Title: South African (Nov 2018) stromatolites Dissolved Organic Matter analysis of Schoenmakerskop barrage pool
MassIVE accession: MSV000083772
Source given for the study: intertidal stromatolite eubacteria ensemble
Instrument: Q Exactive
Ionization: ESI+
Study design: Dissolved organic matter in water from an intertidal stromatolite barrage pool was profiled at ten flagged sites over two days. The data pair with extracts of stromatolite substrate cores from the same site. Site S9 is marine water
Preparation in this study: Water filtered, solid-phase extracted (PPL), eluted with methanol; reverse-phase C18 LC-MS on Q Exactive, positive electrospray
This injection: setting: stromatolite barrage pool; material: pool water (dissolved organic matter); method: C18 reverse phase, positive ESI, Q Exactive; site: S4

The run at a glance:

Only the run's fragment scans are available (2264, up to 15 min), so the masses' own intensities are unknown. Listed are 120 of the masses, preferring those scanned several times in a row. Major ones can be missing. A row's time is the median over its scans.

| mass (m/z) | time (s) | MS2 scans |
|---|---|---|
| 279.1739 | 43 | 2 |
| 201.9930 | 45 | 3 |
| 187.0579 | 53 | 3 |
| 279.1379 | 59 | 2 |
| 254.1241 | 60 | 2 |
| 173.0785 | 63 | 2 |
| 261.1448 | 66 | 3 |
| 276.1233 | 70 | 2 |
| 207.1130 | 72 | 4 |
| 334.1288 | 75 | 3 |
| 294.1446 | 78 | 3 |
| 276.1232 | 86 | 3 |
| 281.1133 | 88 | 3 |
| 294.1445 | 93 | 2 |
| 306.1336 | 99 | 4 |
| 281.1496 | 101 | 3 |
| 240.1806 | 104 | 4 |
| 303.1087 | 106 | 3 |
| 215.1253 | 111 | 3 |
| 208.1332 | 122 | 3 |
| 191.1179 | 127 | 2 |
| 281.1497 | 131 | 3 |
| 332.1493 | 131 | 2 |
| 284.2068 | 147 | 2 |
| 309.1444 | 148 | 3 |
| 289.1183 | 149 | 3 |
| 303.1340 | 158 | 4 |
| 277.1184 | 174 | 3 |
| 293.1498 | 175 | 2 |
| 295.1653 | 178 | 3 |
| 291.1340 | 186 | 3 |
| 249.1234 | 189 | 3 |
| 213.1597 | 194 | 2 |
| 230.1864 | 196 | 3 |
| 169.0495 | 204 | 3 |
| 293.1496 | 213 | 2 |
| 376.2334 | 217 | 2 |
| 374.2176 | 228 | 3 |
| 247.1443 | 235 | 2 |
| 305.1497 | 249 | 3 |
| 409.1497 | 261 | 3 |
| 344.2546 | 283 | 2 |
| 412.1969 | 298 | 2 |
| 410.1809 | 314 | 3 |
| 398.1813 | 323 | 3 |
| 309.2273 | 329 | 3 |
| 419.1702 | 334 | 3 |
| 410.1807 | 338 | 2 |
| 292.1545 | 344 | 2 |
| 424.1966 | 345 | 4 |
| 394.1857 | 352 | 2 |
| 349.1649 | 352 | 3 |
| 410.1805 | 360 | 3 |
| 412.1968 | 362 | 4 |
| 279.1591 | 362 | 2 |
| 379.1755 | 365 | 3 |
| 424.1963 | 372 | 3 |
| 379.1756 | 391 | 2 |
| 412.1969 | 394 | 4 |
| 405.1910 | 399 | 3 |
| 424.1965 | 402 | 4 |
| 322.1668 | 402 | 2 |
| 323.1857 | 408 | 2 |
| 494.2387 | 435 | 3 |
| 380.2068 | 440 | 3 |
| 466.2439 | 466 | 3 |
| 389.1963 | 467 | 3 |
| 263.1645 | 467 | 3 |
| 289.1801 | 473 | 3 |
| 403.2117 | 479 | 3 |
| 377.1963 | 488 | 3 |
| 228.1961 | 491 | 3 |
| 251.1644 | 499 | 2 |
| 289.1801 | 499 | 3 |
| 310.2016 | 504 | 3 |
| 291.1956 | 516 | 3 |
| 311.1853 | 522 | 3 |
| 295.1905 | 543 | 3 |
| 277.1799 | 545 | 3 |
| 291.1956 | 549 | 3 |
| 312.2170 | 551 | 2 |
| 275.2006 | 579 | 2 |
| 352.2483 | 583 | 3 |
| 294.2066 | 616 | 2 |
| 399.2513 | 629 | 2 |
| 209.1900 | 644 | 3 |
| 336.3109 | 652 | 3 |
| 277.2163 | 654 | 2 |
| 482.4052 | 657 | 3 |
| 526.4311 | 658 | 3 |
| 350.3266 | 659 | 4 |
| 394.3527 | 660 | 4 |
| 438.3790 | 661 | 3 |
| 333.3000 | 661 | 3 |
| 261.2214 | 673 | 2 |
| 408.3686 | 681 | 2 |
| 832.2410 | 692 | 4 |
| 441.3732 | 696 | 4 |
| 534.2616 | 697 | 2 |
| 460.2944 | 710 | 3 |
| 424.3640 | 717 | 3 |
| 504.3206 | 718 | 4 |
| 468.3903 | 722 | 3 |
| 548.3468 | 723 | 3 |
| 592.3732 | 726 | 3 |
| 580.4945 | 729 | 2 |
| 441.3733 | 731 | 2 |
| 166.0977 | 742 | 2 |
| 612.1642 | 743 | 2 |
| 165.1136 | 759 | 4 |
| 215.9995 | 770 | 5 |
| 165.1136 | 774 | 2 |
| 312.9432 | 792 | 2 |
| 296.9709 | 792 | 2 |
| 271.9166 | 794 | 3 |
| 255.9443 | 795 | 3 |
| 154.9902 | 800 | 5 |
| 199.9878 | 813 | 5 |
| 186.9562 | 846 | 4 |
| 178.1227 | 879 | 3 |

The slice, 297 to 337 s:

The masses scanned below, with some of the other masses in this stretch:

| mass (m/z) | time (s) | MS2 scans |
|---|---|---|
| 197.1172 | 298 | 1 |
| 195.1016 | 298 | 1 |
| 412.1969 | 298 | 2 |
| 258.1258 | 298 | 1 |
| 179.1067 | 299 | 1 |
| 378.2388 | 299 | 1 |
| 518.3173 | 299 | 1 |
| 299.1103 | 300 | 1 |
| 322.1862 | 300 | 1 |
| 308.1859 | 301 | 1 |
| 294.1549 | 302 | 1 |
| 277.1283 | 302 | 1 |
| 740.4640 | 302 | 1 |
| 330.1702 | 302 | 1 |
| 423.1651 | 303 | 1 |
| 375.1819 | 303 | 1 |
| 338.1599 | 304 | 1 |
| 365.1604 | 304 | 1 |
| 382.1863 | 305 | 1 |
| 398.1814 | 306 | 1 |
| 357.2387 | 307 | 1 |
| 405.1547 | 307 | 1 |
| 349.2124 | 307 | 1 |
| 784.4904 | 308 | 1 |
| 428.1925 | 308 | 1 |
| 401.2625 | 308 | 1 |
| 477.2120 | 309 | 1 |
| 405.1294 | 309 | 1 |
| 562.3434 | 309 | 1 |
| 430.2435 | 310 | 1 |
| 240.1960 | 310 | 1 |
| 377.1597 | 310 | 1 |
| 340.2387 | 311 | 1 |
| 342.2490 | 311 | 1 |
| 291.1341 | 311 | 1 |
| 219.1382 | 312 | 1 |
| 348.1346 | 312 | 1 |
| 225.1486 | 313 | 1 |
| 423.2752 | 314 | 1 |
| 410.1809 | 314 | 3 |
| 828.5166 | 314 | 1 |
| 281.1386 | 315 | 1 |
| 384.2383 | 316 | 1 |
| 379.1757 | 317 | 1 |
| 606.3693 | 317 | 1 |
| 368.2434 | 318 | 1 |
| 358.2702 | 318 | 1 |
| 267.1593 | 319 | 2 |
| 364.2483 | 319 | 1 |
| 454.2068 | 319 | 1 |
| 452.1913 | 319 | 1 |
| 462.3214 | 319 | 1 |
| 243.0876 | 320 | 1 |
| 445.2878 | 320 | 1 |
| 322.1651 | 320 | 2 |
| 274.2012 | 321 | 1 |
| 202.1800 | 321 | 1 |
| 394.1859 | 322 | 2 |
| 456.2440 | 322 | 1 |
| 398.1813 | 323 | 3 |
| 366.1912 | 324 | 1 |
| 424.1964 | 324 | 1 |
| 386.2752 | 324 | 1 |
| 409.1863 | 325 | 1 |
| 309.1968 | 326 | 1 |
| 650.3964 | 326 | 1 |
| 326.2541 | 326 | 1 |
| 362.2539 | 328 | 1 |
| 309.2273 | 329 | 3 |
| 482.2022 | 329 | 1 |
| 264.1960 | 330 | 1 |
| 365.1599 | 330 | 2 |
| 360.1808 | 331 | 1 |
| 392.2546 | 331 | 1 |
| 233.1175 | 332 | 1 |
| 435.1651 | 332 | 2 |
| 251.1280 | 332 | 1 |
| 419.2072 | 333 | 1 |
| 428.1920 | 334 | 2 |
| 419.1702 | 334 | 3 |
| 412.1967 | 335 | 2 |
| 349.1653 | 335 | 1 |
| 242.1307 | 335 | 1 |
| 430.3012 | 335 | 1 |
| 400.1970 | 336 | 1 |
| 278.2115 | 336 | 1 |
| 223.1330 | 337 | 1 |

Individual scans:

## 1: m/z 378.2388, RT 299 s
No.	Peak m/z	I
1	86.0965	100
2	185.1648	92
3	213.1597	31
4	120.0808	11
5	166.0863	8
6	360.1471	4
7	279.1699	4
Tentatively Ile-Val-Phe, CCC(C)C(N)C(=O)NC(C(=O)NC(Cc1ccccc1)C(=O)O)C(C)C or a related isomer (C20H31N3O4, [M+H]+). Estimated probability 0.52. Class: Polypeptides.
Ranked candidates for C20H31N3O4 [M+H]+: Ile-Val-Phe, CCC(C)C(N)C(=O)NC(C(=O)NC(Cc1ccccc1)C(=O)O)C(C)C (13%); Leu-Val-Phe, CC(C)CC(N)C(=O)NC(C(=O)NC(Cc1ccccc1)C(=O)O)C(C)C (10%); Val-Leu-Phe, CC(C)CC(NC(=O)C(N)C(C)C)C(=O)NC(Cc1ccccc1)C(=O)O (7%); Val-Ile-Phe, CCC(C)C(NC(=O)C(N)C(C)C)C(=O)NC(Cc1ccccc1)C(=O)O (6%); none of these (64%)
Assigned peaks: 86.0965 = C5H12N+; 120.0808 = C8H10N+; 166.0863 = C9H12NO2+; 185.1648 = C10H21N2O+; 213.1597 = C11H21N2O2+

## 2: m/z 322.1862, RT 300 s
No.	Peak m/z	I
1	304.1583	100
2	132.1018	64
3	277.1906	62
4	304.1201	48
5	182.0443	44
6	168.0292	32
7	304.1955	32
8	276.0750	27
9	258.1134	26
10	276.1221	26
By mass alone: 132.1018 C6H14NO2+.

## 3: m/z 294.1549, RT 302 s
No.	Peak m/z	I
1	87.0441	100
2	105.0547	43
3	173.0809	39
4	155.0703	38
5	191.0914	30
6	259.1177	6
Tentatively 3R-[3R-(3R-Hydroxybutyryloxy)-butyryloxy)buteric acid, CC(O)CC(=O)OC(C)CC(=O)OC(C)CC(=O)O (C12H20O7, [M+NH4]+). Estimated probability 0.70. Class: Carboxylic acids and derivatives.
Ranked candidates for C12H20O7 [M+NH4]+: 3R-[3R-(3R-Hydroxybutyryloxy)-butyryloxy)buteric acid, CC(O)CC(=O)OC(C)CC(=O)OC(C)CC(=O)O (70%); none of these (30%)
Assigned peaks: 87.0441 = C4H7O2+; 105.0547 = C4H9O3+; 155.0703 = C8H11O3+; 173.0809 = C8H13O4+; 191.0914 = C8H15O5+; 259.1177 = C12H19O6+ loss of H2O + NH3

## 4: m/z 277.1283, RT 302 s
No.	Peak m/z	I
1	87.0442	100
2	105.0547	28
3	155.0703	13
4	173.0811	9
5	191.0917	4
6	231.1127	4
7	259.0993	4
Appears at about the same time as scan 3, and the two masses fit one molecule, C12H20O7, as [M+NH4]+ there and [M+H]+ here. Tentatively 3R-[3R-(3R-Hydroxybutyryloxy)-butyryloxy)buteric acid, CC(O)CC(=O)OC(C)CC(=O)OC(C)CC(=O)O (C12H20O7, [M+H]+). Estimated probability 0.53.
Ranked candidates for C12H20O7 [M+H]+: 3R-[3R-(3R-Hydroxybutyryloxy)-butyryloxy)buteric acid, CC(O)CC(=O)OC(C)CC(=O)OC(C)CC(=O)O (53%); none of these (47%)
Assigned peaks: 87.0442 = C4H7O2+; 105.0547 = C4H9O3+; 155.0703 = C8H11O3+; 173.0811 = C8H13O4+; 191.0917 = C8H15O5+ loss of C4H6O2

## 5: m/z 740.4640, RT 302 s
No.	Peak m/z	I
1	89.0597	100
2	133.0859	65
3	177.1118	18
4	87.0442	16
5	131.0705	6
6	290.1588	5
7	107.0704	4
[M+NH4]+ of C32H66O17, probably HO-PEG16-OH, OCCOCCOCCOCCOCCOCCOCCOCCOCCOCCOCCOCCOCCOCCOCCOCCO. Estimated probability 0.83. Class: Organooxygen compounds.
Ranked candidates for C32H66O17 [M+NH4]+: HO-PEG16-OH, OCCOCCOCCOCCOCCOCCOCCOCCOCCOCCOCCOCCOCCOCCOCCOCCO (83%); none of these (17%)
Assigned peaks: 87.0442 = C4H7O2+; 89.0597 = C4H9O2+ (*CCOCCO); 131.0705 = C6H11O3+; 133.0859 = C6H13O3+ (*CCOCCOCCO); 177.1118 = C8H17O4+ (*CCOCCOCCOCCO); 290.1588 = C13H24NO6+

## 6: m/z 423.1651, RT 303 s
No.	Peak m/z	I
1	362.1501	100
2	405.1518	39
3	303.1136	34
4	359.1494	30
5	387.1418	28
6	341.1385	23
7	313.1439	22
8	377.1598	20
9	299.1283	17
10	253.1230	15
Likely formula C21H26O9 ([M+H]+, ion C21H27O9+). Estimated probability 0.93. Class: Prenol lipids.
Assigned peaks: 253.1230 = C17H17O2+; 299.1283 = C18H19O4+; 313.1439 = C19H21O4+; 341.1385 = C20H21O5+; 359.1494 = C20H23O6+ loss of CH2O2 + H2O; 377.1598 = C20H25O7+ loss of CH2O2

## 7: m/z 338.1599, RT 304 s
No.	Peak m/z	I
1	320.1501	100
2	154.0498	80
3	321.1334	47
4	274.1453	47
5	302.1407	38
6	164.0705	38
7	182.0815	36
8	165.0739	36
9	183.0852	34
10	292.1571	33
Formula candidates: C17H24NO6+, score 0.94. If C17H24NO6+: assigned product ions: 321.1334 C17H21O6+, 320.1501 C17H22NO5+, 182.0815 C9H12NO3+, 164.0705 C9H10NO2+, 154.0498 C7H8NO3+. Losses from the precursor: NH3 to 321.1334, H2O to 320.1501.

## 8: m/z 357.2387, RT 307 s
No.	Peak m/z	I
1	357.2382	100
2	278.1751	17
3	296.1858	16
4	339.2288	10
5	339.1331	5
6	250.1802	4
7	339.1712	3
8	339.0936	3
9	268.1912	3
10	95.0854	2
Ion formula probably C18H33N2O5+. The call may need more than this one scan. Estimated probability 0.62.
Assigned peaks: 95.0854 = C7H11+; 250.1802 = C15H24NO2+; 268.1912 = C15H26NO3+ loss of C3H7NO2; 278.1751 = C16H24NO3+; 296.1858 = C16H26NO4+ loss of C2H7NO; 339.2288 = C18H31N2O4+ loss of H2O; 357.2382 = C18H33N2O5+ precursor

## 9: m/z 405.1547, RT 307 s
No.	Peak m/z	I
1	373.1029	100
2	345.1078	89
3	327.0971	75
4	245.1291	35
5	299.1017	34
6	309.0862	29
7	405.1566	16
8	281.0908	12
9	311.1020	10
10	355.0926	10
Likely metal adduct ion. Estimated probability 0.50.

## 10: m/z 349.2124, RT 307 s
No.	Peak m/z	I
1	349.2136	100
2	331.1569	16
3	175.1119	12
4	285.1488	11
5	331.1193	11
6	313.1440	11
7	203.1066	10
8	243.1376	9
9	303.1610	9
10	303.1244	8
Probably not a sample metabolite as such: calcium adduct ion, CaC13H33N4O4+. Estimated probability 0.56.

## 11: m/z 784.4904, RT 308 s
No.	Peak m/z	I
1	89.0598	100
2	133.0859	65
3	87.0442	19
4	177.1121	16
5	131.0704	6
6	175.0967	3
[M+NH4]+ of C34H70O18, probably HO-PEG17-OH, OCCOCCOCCOCCOCCOCCOCCOCCOCCOCCOCCOCCOCCOCCOCCOCCOCCO. Estimated probability 0.87. Class: Organooxygen compounds.
Ranked candidates for C34H70O18 [M+NH4]+: HO-PEG17-OH, OCCOCCOCCOCCOCCOCCOCCOCCOCCOCCOCCOCCOCCOCCOCCOCCOCCO (87%); none of these (13%)
Assigned peaks: 87.0442 = C4H7O2+; 89.0598 = C4H9O2+ (*CCOCCO); 131.0704 = C6H11O3+; 133.0859 = C6H13O3+ (*CCOCCOCCO); 177.1121 = C8H17O4+ (*CCOCCOCCOCCO)

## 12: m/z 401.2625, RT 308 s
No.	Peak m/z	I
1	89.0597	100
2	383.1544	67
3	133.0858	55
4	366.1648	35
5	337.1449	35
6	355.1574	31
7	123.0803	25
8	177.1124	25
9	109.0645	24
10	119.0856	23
By mass alone: 133.0858 C6H13O3+, 123.0803 C8H11O+, 119.0856 C9H11+, 109.0645 C7H9O+, 89.0597 C4H9O2+. Possible markers: 133.0858 (polyethylene glycol unit), 89.0597 (polyethylene glycol unit).

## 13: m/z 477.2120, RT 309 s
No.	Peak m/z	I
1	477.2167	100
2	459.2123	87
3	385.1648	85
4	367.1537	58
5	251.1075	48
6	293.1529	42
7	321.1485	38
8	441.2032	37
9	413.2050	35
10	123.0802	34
By mass alone: 123.0802 C8H11O+.

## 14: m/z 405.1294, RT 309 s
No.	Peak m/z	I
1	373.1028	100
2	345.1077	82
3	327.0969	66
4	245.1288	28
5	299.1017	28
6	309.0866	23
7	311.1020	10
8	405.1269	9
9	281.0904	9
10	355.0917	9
Likely formula C19H20N2O8 ([M+H]+, ion C19H21N2O8+). Estimated probability 0.85.
Assigned peaks: 245.1288 = C14H17N2O2+; 299.1017 = C16H15N2O4+; 309.0866 = C17H13N2O4+; 311.1020 = C17H15N2O4+ loss of C2H6O4; 327.0969 = C17H15N2O5+ loss of C2H6O3; 345.1077 = C17H17N2O6+ loss of C2H4O2; 355.0917 = C18H15N2O6+; 373.1028 = C18H17N2O7+ loss of CH4O; 405.1269 = C19H21N2O8+ precursor

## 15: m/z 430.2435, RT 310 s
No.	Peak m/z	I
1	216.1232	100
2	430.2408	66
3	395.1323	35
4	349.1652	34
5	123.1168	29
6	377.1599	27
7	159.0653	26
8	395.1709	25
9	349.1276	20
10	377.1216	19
By mass alone: 159.0653 C7H11O4+, 123.1168 C9H15+.

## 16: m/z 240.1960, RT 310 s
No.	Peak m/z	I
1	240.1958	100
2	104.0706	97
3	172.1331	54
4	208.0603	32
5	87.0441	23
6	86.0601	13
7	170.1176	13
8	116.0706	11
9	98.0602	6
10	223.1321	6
Likely formula C14H25NO2 ([M+H]+, ion C14H26NO2+). Estimated probability 0.89.
Ranked candidates for C14H25NO2 [M+H]+: CC(C)=CCN(CC=C(C)C)CCCC(=O)O (in silico) (11%); none of these (89%)
Assigned peaks: 86.0601 = C4H8NO+; 87.0441 = C4H7O2+; 98.0602 = C5H8NO+; 104.0706 = C4H10NO2+; 116.0706 = C5H10NO2+; 170.1176 = C9H16NO2+ loss of C5H10; 172.1331 = C9H18NO2+ loss of C5H8; 240.1958 = C14H26NO2+ precursor

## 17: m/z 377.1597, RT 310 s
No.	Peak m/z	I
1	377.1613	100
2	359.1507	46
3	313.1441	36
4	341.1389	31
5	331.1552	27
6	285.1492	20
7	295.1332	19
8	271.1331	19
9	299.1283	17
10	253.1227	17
Likely formula C20H24O7 ([M+H]+, ion C20H25O7+). Estimated probability 0.75.
Assigned peaks: 253.1227 = C17H17O2+; 271.1331 = C17H19O3+; 285.1492 = C18H21O3+ loss of C2H4O4; 295.1332 = C19H19O3+; 299.1283 = C18H19O4+ loss of C2H6O3; 313.1441 = C19H21O4+ loss of CH2O2 + H2O; 341.1389 = C20H21O5+ loss of 2 H2O; 377.1613 = C20H25O7+ precursor

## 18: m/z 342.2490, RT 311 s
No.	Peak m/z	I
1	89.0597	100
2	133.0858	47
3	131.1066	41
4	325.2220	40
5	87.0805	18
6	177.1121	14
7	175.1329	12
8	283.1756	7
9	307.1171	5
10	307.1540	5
Tentatively CCCOCCOCCOCCOCCOCCOCCO (C15H32O7, [M+NH4]+). Estimated probability 0.64. Class: Organooxygen compounds.
Ranked candidates for C15H32O7 [M+NH4]+: CCCOCCOCCOCCOCCOCCOCCO (64%); none of these (36%)
Assigned peaks: 87.0805 = C5H11O+; 89.0597 = C4H9O2+; 131.1066 = C7H15O2+; 133.0858 = C6H13O3+; 175.1329 = C9H19O3+; 177.1121 = C8H17O4+; 283.1756 = C12H27O7+ loss of C3H9N; 325.2220 = C15H33O7+ loss of NH3

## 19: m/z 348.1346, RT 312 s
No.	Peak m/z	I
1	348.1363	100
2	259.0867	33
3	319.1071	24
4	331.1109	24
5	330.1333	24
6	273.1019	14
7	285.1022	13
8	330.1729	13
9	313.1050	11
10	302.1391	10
Losses from the precursor: C2H5NO2 to 273.1019.

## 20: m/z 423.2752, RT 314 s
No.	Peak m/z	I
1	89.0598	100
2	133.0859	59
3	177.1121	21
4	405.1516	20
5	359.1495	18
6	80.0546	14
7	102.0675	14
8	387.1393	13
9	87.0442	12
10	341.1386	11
Formula candidates: C24H39O6+, score 0.15. By mass alone: 133.0859 C6H13O3+, 89.0598 C4H9O2+, 87.0442 C4H7O2+. Possible markers: 133.0859 (polyethylene glycol unit), 89.0598 (polyethylene glycol unit).

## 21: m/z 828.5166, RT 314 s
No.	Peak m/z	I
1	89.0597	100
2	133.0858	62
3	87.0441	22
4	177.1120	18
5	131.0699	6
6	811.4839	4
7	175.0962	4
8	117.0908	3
Tentatively OCCOCCOCCOCCOCCOCCOCCOCCOCCOCCOCCOCCOCCOCCOCCOCCOCCOCCO (C36H74O19, [M+NH4]+). Estimated probability 0.70. Class: Organooxygen compounds.
Ranked candidates for C36H74O19 [M+NH4]+: OCCOCCOCCOCCOCCOCCOCCOCCOCCOCCOCCOCCOCCOCCOCCOCCOCCOCCO (70%); none of these (30%)
Assigned peaks: 87.0441 = C4H7O2+; 89.0597 = C4H9O2+; 131.0699 = C6H11O3+; 133.0858 = C6H13O3+; 177.1120 = C8H17O4+

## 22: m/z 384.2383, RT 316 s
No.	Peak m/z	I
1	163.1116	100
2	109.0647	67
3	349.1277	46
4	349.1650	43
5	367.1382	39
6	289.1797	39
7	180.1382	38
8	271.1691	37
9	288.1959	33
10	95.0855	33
Ion formula probably C20H34NO6+. Estimated probability 0.87.
Assigned peaks: 95.0855 = C7H11+; 109.0647 = C7H9O+; 163.1116 = C11H15O+; 180.1382 = C11H18NO+; 271.1691 = C18H23O2+; 288.1959 = C18H26NO2+; 289.1797 = C18H25O3+

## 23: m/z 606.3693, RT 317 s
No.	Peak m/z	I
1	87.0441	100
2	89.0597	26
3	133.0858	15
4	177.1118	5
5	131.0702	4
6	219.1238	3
Likely formula C26H52O14 ([M+NH4]+, ion C26H56NO14+). Estimated probability 1.00. Class: Carboxylic acids and derivatives.
Ranked candidates for C26H52O14 [M+NH4]+: CC(=O)OCCOCCOCCOCCOCCOCCOCCOCCOCCOCCOCCOCCO (in silico) (23%); none of these (77%)
Assigned peaks: 87.0441 = C4H7O2+; 89.0597 = C4H9O2+; 131.0702 = C6H11O3+; 133.0858 = C6H13O3+; 177.1118 = C8H17O4+

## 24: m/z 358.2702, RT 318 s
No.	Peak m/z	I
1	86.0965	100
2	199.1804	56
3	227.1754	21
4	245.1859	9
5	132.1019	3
Likely formula C18H35N3O4 ([M+H]+, ion C18H36N3O4+). Estimated probability 0.99.
Ranked candidates for C18H35N3O4 [M+H]+: Leu-leu-leu, CC(C)CC(N)C(=O)NC(CC(C)C)C(=O)NC(CC(C)C)C(=O)O (15%); Ile-Ile-Ile, CCC(C)C(N)C(=O)NC(C(=O)NC(C(=O)O)C(C)CC)C(C)CC (4%); none of these (81%)
Assigned peaks: 86.0965 = C5H12N+; 199.1804 = C11H23N2O+; 227.1754 = C12H23N2O2+; 245.1859 = C12H25N2O3+

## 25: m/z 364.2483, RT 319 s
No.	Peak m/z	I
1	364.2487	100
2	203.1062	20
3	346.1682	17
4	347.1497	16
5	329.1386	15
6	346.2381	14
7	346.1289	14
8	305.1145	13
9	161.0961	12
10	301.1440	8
Composition C21H34NO4+; not identified further.

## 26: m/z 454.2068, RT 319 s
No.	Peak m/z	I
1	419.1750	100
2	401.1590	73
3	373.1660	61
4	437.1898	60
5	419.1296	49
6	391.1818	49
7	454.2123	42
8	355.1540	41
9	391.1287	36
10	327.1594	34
Likely formula C22H28O9 ([M+NH4]+, ion C22H32NO9+). Estimated probability 0.92. Class: Prenol lipids.
Assigned peaks: 327.1594 = C20H23O4+; 355.1540 = C21H23O5+; 401.1590 = C22H25O7+ loss of 2 H2O + NH3; 454.2123 = C22H32NO9+ precursor

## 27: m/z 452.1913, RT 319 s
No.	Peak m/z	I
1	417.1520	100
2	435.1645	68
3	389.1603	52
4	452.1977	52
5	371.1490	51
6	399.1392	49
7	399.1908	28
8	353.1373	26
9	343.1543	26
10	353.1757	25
Losses from the precursor: NH3 to 435.1645.

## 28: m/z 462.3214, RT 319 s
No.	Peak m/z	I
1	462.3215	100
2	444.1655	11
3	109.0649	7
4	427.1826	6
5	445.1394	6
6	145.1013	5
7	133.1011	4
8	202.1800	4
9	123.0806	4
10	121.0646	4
Ion formula probably C27H44NO5+. Estimated probability 0.82.
Assigned peaks: 109.0649 = C7H9O+; 121.0646 = C8H9O+; 123.0806 = C8H11O+; 133.1011 = C10H13+; 145.1013 = C11H13+; 202.1800 = C11H24NO2+; 462.3215 = C27H44NO5+ precursor

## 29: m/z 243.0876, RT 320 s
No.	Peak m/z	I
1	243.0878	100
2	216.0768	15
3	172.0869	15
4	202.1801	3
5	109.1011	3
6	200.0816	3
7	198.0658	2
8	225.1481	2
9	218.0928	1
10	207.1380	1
[M+H]+ of C12H10N4O2, probably lumichrome, Cc1cc2nc3[nH]c(=O)[nH]c(=O)c3nc2cc1C. Estimated probability 0.75. Class: Pteridines and derivatives.
Ranked candidates for C12H10N4O2 [M+H]+: lumichrome, Cc1cc2nc3[nH]c(=O)[nH]c(=O)c3nc2cc1C (75%); 8,9-dimethyl-1H-pyrimido[5,4-c]cinnoline-2,4-dione, Cc1cc2nnc3c(=O)[nH]c(=O)[nH]c3c2cc1C (5%); none of these (20%)
Assigned peaks: 172.0869 = C10H10N3+ loss of C2HNO2; 198.0658 = C11H8N3O+ loss of CH3NO; 200.0816 = C11H10N3O+ loss of HNCO; 216.0768 = C11H10N3O2+ loss of HCN; 243.0878 = C12H11N4O2+ precursor

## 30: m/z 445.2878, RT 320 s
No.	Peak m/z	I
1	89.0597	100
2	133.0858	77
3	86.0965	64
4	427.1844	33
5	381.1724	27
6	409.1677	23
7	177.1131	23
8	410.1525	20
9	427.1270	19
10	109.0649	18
By mass alone: 133.0858 C6H13O3+, 109.0649 C7H9O+, 89.0597 C4H9O2+, 86.0965 C5H12N+. Possible markers: 133.0858 (polyethylene glycol unit), 89.0597 (polyethylene glycol unit), 86.0965 (leucine or isoleucine immonium).

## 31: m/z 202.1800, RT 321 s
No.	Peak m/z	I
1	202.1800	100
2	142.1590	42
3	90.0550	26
Likely formula C11H23NO2 ([M+H]+, ion C11H24NO2+). Estimated probability 0.97. Class: Carboxylic acids and derivatives.
Assigned peaks: 90.0550 = C3H8NO2+; 142.1590 = C9H20N+ loss of C2H4O2; 202.1800 = C11H24NO2+ precursor

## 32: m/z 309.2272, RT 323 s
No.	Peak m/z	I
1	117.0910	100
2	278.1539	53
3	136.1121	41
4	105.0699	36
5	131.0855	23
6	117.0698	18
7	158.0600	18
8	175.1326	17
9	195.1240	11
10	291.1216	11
Tentatively PPG (5), CC(O)COC(C)COC(C)COC(C)COC(C)CO or a related isomer (C15H32O6, [M+H]+). Estimated probability 0.52.
Ranked candidates for C15H32O6 [M+H]+: PPG (5), CC(O)COC(C)COC(C)COC(C)COC(C)CO (23%); OCCCOCCCOCCCOCCCOCCCO (5%); none of these (72%)
Assigned peaks: 105.0699 = C8H9+; 117.0698 = C9H9+; 117.0910 = C6H13O2+; 131.0855 = C10H11+; 175.1326 = C9H19O3+

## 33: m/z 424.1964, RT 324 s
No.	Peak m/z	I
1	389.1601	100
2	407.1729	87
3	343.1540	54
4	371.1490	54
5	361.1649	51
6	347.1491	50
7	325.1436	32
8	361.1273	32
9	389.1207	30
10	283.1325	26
Losses from the precursor: H2O + NH3 to 389.1601.

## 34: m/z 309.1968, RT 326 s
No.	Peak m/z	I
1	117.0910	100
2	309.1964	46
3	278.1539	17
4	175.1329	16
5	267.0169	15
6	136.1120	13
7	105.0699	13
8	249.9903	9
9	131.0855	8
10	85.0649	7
Losses from the precursor: CH5N to 278.1539. By mass alone: 136.1120 C9H14N+, 131.0855 C10H11+, 105.0699 C8H9+, 85.0649 C5H9O+.

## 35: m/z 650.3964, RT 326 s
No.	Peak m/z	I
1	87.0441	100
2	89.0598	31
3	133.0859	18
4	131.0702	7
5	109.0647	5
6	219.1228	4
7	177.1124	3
[M+NH4]+ of C28H56O15, probably CC(=O)OCCOCCOCCOCCOCCOCCOCCOCCOCCOCCOCCOCCOCCO. Estimated probability 0.74. Class: Carboxylic acids and derivatives.
Ranked candidates for C28H56O15 [M+NH4]+: CC(=O)OCCOCCOCCOCCOCCOCCOCCOCCOCCOCCOCCOCCOCCO (74%); none of these (26%)
Assigned peaks: 87.0441 = C4H7O2+; 89.0598 = C4H9O2+; 109.0647 = C7H9O+; 131.0702 = C6H11O3+; 133.0859 = C6H13O3+; 219.1228 = C10H19O5+

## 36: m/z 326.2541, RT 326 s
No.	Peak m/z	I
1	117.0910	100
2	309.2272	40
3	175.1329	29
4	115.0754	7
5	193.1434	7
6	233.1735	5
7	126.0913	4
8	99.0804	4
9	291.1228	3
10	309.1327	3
Comes out with scan 32, and together they fit one molecule, C15H32O6, as [M+H]+ there and [M+NH4]+ here. Tentatively PPG (5), CC(O)COC(C)COC(C)COC(C)COC(C)CO or a related isomer (C15H32O6, [M+NH4]+). Estimated probability 0.56. Class: Organooxygen compounds.
Ranked candidates for C15H32O6 [M+NH4]+: PPG (5), CC(O)COC(C)COC(C)COC(C)COC(C)CO (33%); OCCCOCCCOCCCOCCCOCCCO (22%); CC(O)COCC(C)OCC(C)OCC(C)OCC(C)O (in silico) (6%); CC(O)COC(C)COCC(C)OCC(C)OCC(C)O (4%); CC(O)COCC(C)OC(C)COCC(C)OC(C)CO (3%); none of these (32%)
Assigned peaks: 99.0804 = C6H11O+; 115.0754 = C6H11O2+; 117.0910 = C6H13O2+; 175.1329 = C9H19O3+; 193.1434 = C9H21O4+; 309.2272 = C15H33O6+ loss of NH3

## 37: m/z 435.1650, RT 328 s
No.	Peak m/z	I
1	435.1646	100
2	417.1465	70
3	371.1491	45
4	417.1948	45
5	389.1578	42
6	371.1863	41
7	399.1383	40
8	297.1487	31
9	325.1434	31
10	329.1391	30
Ion formula probably C22H27O9+. Estimated probability 0.84.
Assigned peaks: 297.1487 = C19H21O3+; 325.1434 = C20H21O4+; 329.1391 = C19H21O5+; 371.1491 = C21H23O6+ loss of CH2O2 + H2O; 435.1646 = C22H27O9+ precursor

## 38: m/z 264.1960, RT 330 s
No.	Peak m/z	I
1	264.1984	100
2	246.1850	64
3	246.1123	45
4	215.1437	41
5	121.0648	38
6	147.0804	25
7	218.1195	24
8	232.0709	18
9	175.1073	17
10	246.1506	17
Losses from the precursor: H2O to 246.1850. By mass alone: 121.0648 C8H9O+.

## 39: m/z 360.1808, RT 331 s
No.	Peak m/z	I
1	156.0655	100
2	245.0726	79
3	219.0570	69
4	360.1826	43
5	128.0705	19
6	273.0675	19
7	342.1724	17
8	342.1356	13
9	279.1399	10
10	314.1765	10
Ion formula probably C20H26NO5+.

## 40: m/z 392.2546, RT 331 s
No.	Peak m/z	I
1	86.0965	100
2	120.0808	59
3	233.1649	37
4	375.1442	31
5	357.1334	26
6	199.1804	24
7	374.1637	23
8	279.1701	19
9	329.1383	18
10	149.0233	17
Composition C21H34N3O4+; not identified further. Estimated probability 0.94.
Ranked candidates for C21H33N3O4 [M+H]+: Leu-Phe-Leu, CC(C)CC(N)C(=O)NC(Cc1ccccc1)C(=O)NC(CC(C)C)C(=O)O (9%); Leu-Phe-Ile, CCC(C)C(NC(=O)C(Cc1ccccc1)NC(=O)C(N)CC(C)C)C(=O)O (6%); Ile-Phe-Leu, CCC(C)C(N)C(=O)NC(Cc1ccccc1)C(=O)NC(CC(C)C)C(=O)O (6%); Leu-Leu-Phe, CC(C)CC(N)C(=O)NC(CC(C)C)C(=O)NC(Cc1ccccc1)C(=O)O (6%); Ile-Phe-Ile, CCC(C)C(N)C(=O)NC(Cc1ccccc1)C(=O)NC(C(=O)O)C(C)CC (5%); none of these (68%)
Assigned peaks: 86.0965 = C5H12N+; 120.0808 = C8H10N+; 149.0233 = C8H5O3+; 199.1804 = C11H23N2O+; 233.1649 = C14H21N2O+; 279.1701 = C15H23N2O3+

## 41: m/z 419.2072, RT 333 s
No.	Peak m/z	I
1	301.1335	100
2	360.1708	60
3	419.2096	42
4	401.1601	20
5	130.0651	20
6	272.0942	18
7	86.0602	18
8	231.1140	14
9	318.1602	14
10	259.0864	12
Likely metal adduct ion. Estimated probability 0.51.

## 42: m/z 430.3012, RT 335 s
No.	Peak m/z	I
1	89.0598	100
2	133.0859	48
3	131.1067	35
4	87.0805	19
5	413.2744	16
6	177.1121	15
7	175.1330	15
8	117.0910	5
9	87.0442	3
Tentatively CCCOCCOCCOCCOCCOCCOCCOCCOCCO (C19H40O9, [M+NH4]+). Estimated probability 0.55. Class: Organooxygen compounds.
Ranked candidates for C19H40O9 [M+NH4]+: CCCOCCOCCOCCOCCOCCOCCOCCOCCO (55%); CC(C)OCCOCCOCCOCCOCCOCCOCCOCCO (7%); none of these (38%)
Assigned peaks: 87.0805 = C5H11O+; 89.0598 = C4H9O2+; 117.0910 = C6H13O2+; 131.1067 = C7H15O2+; 133.0859 = C6H13O3+; 175.1330 = C9H19O3+; 177.1121 = C8H17O4+; 413.2744 = C19H41O9+ loss of NH3

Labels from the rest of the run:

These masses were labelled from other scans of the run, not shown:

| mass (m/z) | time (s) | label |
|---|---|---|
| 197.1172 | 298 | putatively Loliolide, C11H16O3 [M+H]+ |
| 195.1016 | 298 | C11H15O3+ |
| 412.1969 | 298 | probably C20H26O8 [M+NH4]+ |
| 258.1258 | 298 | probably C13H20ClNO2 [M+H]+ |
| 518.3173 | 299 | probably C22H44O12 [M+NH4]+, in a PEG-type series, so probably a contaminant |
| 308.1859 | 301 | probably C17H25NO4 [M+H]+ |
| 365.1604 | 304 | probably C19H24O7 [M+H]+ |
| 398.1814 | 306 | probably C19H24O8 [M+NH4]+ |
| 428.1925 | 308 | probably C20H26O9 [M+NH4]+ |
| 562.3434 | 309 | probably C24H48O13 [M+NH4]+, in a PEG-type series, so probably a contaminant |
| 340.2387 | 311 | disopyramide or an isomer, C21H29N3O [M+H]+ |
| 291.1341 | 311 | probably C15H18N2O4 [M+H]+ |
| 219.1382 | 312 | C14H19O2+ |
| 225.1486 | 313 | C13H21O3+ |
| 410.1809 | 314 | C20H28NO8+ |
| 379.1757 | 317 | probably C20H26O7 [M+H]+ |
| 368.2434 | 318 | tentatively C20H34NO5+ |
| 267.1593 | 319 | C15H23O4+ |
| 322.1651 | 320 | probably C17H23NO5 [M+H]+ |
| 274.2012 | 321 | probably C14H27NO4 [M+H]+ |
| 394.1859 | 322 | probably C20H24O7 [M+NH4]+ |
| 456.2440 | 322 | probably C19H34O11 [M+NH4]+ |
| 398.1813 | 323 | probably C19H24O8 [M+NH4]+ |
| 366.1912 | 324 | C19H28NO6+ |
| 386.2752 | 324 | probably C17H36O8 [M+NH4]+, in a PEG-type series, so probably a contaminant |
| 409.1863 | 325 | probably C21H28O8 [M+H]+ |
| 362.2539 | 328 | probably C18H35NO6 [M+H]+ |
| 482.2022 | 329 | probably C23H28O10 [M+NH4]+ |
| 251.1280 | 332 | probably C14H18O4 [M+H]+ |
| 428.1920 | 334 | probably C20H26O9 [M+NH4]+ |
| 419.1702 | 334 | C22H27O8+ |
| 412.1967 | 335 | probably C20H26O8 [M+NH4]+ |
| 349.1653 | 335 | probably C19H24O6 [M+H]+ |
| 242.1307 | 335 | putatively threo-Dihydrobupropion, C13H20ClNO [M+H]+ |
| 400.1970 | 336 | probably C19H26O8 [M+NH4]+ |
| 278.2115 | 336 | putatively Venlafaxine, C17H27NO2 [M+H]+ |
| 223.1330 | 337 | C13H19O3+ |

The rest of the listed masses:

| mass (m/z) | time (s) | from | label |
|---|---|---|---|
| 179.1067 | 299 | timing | probably [M+H-H2O]+ of the molecule that gives 197.1172 (putatively Loliolide) |
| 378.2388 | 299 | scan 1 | tentatively Ile-Val-Phe or an isomer, C20H31N3O4 [M+H]+ |
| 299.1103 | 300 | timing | probably [M+Na]+ of the molecule that gives 277.1283 (C12H20O7) |
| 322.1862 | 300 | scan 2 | unknown |
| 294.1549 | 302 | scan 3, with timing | probably [M+NH4]+ of the molecule that gives 277.1283 (C12H20O7) |
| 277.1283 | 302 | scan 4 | tentatively 3R-[3R-(3R-Hydroxybutyryloxy)-butyryloxy)buteric acid, C12H20O7 [M+H]+ |
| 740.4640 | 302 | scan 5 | likely HO-PEG16-OH, C32H66O17 [M+NH4]+, usually a lab contaminant |
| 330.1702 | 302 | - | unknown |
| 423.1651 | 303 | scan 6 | probably C21H26O9 [M+H]+ |
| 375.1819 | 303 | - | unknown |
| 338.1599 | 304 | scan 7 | unknown |
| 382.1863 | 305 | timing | probably [M+NH4]+ of the molecule that gives 365.1604 (C19H24O7) |
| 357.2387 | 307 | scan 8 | tentatively C18H33N2O5+ |
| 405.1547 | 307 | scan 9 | probably a metal adduct ion |
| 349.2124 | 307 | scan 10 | probably a calcium adduct ion |
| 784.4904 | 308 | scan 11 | likely HO-PEG17-OH, C34H70O18 [M+NH4]+, usually a lab contaminant |
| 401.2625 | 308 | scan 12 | unknown |
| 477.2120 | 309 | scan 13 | unknown |
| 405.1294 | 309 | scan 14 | probably C19H20N2O8 [M+H]+ |
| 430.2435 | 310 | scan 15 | unknown |
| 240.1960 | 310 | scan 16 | probably C14H25NO2 [M+H]+ |
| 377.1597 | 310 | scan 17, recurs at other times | probably C20H24O7 [M+H]+ (perhaps background, or a peak's tail) |
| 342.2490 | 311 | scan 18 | tentatively CCCOCCOCCOCCOCCOCCOCCO, C15H32O7 [M+NH4]+, usually a lab contaminant |
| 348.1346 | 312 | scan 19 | unknown |
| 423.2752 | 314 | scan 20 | unknown |
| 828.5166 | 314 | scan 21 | tentatively OCCOCCOCCOCCOCCOCCOCCOCCOCCOCCOCCOCCOCCOCCOCCOCCOCCOCCO, C36H74O19 [M+NH4]+, usually a lab contaminant |
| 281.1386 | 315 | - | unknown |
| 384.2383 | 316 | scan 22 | tentatively C20H34NO6+ |
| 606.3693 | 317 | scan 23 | probably C26H52O14 [M+NH4]+, in a PEG-type series, so probably a contaminant |
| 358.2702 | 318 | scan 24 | probably C18H35N3O4 [M+H]+ |
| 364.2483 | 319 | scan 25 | probably C21H34NO4+ |
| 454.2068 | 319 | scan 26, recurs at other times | probably C22H28O9 [M+NH4]+ (perhaps background, or a peak's tail) |
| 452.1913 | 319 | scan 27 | unknown |
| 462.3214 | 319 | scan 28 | tentatively C27H44NO5+ |
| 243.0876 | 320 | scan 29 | likely lumichrome, C12H10N4O2 [M+H]+ |
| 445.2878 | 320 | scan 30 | unknown |
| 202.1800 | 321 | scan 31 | probably C11H23NO2 [M+H]+ |
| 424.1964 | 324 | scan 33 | unknown |
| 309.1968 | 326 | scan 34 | unknown |
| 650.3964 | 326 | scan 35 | likely CC(=O)OCCOCCOCCOCCOCCOCCOCCOCCOCCOCCOCCOCCOCCO, C28H56O15 [M+NH4]+, usually a lab contaminant |
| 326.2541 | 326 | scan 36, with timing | probably [M+NH4]+ of the molecule that gives 309.2273 (tentatively PPG (5) or an isomer), usually a lab contaminant |
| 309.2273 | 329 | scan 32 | tentatively PPG (5) or an isomer, C15H32O6 [M+H]+, usually a lab contaminant |
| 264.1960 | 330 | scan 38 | unknown |
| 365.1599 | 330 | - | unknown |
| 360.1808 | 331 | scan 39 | tentatively C20H26NO5+ |
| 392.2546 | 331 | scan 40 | C21H34N3O4+ |
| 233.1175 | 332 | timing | probably [M+H-H2O]+ of the molecule that gives 251.1280 (C14H18O4) |
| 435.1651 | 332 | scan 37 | tentatively C22H27O9+ |
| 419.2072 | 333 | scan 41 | probably a metal adduct ion |
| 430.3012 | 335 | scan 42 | tentatively CCCOCCOCCOCCOCCOCCOCCOCCOCCO, C19H40O9 [M+NH4]+, usually a lab contaminant |

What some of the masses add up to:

- At 298 s, 2 masses probably come from one molecule, putatively Loliolide (C11H16O3): 197.1172 [M+H]+ and 179.1067 [M+H-H2O]+.
- At 302 s, 3 masses probably come from one molecule, tentatively 3R-[3R-(3R-Hydroxybutyryloxy)-butyryloxy)buteric acid (C12H20O7): 277.1283 [M+H]+, 299.1103 [M+Na]+ and 294.1549 [M+NH4]+.
- At 304 s, 2 masses probably come from one molecule, C19H24O7: 365.1604 [M+H]+ and 382.1863 [M+NH4]+.
- At 329 s, 2 masses probably come from one molecule, tentatively PPG (5) or an isomer (C15H32O6), usually a lab contaminant: 309.2273 [M+H]+ and 326.2541 [M+NH4]+.
- At 332 s, 2 masses probably come from one molecule, C14H18O4: 251.1280 [M+H]+ and 233.1175 [M+H-H2O]+.